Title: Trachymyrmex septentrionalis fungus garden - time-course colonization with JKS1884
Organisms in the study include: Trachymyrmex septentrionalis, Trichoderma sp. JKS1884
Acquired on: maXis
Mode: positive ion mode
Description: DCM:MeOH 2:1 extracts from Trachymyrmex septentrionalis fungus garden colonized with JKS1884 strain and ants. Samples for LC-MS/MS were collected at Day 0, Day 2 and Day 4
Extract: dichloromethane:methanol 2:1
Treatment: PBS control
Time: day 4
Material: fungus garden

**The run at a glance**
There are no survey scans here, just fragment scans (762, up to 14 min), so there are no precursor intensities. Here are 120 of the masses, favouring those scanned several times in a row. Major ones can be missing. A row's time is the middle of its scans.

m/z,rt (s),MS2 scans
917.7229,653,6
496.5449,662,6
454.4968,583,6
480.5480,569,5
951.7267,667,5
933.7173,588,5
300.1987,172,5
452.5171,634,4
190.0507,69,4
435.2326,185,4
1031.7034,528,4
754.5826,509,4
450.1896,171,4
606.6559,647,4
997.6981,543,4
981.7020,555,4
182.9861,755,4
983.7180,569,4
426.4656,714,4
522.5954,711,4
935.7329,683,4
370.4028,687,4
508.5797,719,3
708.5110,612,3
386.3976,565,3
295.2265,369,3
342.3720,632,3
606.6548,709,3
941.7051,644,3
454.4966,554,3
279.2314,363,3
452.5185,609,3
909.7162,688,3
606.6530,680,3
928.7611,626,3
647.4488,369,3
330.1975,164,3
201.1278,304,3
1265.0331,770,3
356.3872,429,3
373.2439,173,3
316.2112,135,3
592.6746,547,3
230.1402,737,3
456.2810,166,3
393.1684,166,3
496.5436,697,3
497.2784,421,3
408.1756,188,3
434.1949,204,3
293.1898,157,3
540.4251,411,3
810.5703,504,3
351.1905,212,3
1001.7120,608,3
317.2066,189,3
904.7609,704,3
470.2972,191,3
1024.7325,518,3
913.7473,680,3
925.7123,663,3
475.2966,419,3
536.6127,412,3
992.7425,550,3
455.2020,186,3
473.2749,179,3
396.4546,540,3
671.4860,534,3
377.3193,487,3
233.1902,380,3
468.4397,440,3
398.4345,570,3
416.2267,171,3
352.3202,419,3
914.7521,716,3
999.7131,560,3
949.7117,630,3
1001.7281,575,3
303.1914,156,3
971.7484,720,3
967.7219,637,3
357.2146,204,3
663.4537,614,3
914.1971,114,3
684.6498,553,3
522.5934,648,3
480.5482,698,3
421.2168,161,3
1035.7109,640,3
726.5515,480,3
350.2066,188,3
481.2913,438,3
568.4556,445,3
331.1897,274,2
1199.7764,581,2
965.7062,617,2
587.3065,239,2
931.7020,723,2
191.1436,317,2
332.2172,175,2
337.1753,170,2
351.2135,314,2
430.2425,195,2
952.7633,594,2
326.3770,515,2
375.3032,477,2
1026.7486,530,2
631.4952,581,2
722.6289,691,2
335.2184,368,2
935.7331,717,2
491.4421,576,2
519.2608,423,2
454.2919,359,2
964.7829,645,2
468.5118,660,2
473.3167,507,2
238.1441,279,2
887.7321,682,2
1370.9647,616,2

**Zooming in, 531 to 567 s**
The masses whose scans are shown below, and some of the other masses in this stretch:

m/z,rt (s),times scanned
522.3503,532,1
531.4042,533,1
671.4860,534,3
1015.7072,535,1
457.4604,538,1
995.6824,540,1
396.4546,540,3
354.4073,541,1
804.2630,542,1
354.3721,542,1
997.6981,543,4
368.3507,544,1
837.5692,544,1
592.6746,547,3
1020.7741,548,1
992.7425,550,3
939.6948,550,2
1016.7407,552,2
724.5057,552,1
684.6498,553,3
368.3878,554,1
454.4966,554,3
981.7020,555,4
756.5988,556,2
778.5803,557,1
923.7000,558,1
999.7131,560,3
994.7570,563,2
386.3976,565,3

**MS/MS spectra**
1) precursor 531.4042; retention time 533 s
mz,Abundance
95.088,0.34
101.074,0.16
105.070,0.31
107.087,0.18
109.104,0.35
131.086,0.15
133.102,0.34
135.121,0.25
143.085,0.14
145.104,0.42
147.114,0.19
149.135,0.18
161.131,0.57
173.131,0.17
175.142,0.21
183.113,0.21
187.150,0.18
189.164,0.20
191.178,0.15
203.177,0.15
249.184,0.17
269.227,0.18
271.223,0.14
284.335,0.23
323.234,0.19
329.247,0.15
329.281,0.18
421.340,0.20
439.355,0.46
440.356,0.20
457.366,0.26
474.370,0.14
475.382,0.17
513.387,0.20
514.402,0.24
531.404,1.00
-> Fragment formulas: 269.227 C20H29+, 189.164 C14H21+, 133.102 C10H13+, 105.070 C8H9+. Tentative composition C33H55O5+.

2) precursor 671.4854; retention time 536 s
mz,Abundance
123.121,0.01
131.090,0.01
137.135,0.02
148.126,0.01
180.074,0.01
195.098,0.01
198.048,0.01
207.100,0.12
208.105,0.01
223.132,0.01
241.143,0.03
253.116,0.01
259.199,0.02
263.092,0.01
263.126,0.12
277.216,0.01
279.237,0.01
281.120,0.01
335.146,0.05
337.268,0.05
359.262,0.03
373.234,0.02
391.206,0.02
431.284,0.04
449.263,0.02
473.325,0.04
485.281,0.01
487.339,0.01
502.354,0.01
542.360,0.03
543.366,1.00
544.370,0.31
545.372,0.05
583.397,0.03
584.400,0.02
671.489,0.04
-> Tentative composition C39H68NaO7+. Another ion of the same compound would help confirm this.

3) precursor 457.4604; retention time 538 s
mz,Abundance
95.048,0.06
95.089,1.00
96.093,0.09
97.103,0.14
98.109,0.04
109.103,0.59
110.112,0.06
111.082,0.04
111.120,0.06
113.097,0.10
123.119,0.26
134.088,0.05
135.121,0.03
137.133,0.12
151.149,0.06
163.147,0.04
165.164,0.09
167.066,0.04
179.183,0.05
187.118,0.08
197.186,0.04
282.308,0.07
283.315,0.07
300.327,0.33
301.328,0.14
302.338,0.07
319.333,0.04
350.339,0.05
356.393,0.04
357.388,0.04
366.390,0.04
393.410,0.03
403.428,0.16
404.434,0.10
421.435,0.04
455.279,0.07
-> Tentative composition C29H61O3+. Another ion of the same compound would help confirm this. Some main peaks are unassigned, so the spectrum may be mixed.

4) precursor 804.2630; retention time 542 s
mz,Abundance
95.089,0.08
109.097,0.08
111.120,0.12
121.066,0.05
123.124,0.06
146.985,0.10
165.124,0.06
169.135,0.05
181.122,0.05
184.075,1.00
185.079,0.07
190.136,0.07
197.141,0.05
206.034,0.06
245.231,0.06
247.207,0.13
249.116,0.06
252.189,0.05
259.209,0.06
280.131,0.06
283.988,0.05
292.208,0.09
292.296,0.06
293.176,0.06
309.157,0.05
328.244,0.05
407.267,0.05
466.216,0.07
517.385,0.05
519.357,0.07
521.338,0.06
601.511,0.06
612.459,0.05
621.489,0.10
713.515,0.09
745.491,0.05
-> Low-mass fragments fit 169.135 C9H17N2O+, 165.124 C6H17N2O3+, 121.066 C8H9O+.

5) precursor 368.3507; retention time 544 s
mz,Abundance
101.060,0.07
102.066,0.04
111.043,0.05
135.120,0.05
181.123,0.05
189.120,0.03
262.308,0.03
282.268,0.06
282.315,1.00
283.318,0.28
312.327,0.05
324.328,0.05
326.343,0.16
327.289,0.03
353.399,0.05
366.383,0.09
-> Losses from the precursor: C2H2O to 326.343. Tentative composition C23H46NO2+. This scan alone may not settle the call.

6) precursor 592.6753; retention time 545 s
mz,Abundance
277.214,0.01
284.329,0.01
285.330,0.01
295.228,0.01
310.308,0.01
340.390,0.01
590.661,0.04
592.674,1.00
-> Ion formula C41H86N+; adduct and structure open. This scan alone may not settle the call.

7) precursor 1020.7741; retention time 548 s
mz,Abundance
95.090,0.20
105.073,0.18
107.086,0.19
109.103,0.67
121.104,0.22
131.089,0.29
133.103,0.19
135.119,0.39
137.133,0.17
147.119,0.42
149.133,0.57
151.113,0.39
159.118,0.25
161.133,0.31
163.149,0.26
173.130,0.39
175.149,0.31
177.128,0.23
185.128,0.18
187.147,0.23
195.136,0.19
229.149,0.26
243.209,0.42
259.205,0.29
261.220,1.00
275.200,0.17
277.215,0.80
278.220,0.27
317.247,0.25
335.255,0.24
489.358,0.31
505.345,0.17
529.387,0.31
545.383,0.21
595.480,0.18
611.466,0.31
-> Low-mass fragments fit 163.149 C12H19+, 161.133 C12H17+, 159.118 C12H15+, 149.133 C11H17+, 147.119 C11H15+.

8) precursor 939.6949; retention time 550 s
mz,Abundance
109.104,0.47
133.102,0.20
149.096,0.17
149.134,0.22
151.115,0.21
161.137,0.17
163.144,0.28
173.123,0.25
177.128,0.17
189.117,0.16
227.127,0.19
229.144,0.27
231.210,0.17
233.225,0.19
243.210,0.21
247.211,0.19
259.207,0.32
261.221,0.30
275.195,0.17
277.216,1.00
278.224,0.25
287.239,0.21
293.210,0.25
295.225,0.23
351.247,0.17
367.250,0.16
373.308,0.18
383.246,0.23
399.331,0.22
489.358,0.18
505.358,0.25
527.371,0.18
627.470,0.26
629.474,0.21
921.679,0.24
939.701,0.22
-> Low-mass fragments fit 163.144 C7H19N2O2+, 149.134 C11H17+, 133.102 C10H13+.

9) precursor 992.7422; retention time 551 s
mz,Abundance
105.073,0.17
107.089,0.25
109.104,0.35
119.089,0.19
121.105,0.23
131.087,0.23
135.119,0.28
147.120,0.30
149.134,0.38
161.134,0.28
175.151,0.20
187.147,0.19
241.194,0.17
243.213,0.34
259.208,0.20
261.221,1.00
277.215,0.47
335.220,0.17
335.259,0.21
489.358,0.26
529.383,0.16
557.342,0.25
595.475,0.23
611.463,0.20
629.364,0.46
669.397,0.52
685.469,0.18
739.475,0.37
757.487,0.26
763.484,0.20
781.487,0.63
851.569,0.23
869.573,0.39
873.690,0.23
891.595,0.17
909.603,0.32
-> Low-mass fragments fit 161.134 C12H17+, 149.134 C11H17+, 135.119 C10H15+, 131.087 C10H11+.

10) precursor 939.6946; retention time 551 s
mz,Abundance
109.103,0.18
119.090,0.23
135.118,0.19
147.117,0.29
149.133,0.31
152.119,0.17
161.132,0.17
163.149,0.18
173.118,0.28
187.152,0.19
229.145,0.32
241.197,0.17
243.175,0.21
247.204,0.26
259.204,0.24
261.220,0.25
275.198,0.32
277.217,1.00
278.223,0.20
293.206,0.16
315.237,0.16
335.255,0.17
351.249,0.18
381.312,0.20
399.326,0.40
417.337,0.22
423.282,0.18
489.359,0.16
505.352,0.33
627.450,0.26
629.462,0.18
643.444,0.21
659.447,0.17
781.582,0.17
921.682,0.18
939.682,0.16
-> Low-mass fragments fit 163.149 C12H19+, 149.133 C11H17+, 135.118 C10H15+, 109.103 C8H13+.

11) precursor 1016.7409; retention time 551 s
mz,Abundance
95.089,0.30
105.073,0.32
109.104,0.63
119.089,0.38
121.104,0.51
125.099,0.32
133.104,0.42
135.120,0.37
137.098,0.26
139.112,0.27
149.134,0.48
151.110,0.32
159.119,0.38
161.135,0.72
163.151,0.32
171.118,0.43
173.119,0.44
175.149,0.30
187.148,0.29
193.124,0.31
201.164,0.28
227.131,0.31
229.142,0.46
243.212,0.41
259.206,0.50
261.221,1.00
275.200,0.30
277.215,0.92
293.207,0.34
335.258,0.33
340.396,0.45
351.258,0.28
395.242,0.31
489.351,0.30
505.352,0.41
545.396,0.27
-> Low-mass fragments fit 171.118 C13H15+.

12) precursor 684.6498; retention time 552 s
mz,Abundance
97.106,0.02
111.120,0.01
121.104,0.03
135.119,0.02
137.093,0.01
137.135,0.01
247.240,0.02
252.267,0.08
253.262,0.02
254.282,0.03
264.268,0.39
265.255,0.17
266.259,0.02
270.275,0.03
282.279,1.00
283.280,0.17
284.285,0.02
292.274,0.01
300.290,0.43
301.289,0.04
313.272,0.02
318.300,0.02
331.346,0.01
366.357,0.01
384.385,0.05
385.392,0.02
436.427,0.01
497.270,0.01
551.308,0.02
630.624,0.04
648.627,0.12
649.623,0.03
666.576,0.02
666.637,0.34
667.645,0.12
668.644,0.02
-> Assigned ions: 300.290 C18H38NO2+, 282.279 C18H36NO+, 265.255 C18H33O+, 264.268 C18H34N+. A weak lead: Cer 42:0;O4, C42H85NO5, [M+H]+.

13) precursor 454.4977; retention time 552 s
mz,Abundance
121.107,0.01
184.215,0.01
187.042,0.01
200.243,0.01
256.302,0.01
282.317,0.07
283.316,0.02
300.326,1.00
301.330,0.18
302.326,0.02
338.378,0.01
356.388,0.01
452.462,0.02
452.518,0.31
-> Assigned product ions: 300.326 C19H42NO+, 282.317 C19H40N+. Tentative composition C30H64NO+.

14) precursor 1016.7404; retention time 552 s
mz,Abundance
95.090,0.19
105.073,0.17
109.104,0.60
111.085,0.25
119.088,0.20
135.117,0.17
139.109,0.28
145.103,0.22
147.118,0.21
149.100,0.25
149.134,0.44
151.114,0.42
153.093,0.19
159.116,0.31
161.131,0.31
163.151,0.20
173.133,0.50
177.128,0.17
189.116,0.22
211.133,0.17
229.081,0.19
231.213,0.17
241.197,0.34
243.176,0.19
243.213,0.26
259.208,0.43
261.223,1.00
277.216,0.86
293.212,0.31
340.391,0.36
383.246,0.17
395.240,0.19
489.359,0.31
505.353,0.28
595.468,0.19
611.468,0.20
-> Low-mass fragments fit 149.134 C11H17+, 147.118 C11H15+, 145.103 C11H13+, 135.117 C10H15+.

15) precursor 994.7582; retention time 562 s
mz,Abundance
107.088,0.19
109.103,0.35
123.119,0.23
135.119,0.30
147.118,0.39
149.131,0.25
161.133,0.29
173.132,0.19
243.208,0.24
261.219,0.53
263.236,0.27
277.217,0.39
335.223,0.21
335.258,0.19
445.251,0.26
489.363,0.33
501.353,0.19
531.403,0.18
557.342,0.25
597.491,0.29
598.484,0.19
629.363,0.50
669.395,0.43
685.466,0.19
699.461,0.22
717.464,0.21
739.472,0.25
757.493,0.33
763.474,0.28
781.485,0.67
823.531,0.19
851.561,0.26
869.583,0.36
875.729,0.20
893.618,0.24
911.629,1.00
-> Low-mass fragments fit 161.133 C12H17+, 147.118 C11H15+.

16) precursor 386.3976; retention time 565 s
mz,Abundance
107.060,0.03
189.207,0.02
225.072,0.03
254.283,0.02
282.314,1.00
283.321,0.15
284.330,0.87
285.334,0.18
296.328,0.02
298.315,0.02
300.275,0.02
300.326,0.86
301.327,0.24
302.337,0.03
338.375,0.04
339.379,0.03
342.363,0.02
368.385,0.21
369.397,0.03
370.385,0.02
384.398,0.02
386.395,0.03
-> Tentative composition C24H52NO2+. Another ion of the same compound would help confirm this.

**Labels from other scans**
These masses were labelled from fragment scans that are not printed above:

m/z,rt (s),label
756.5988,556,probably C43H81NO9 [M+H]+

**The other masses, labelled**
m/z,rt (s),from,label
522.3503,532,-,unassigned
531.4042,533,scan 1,tentatively C33H55O5+
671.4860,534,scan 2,tentatively C39H68NaO7+
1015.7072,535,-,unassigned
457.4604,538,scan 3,tentatively C29H61O3+ (the spectrum may be mixed)
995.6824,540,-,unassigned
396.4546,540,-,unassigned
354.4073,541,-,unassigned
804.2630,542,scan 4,unassigned
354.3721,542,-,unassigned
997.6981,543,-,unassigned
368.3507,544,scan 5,tentatively C23H46NO2+
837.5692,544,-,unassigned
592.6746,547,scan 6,probably C41H86N+
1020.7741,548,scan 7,unassigned
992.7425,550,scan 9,unassigned
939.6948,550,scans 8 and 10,unassigned
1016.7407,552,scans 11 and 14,unassigned
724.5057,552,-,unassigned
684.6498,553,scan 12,"tentatively Cer 42:0;O4, C42H85NO5 [M+H]+"
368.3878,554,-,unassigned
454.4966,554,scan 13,tentatively C30H64NO+
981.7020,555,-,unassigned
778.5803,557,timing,probably [M+Na]+ of the molecule that gives 756.5988 (C43H81NO9)
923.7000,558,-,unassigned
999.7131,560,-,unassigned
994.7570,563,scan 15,unassigned
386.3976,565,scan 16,tentatively C24H52NO2+

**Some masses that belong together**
- At 556 s, 2 masses probably come from one molecule, C43H81NO9: 756.5988 [M+H]+ and 778.5803 [M+Na]+.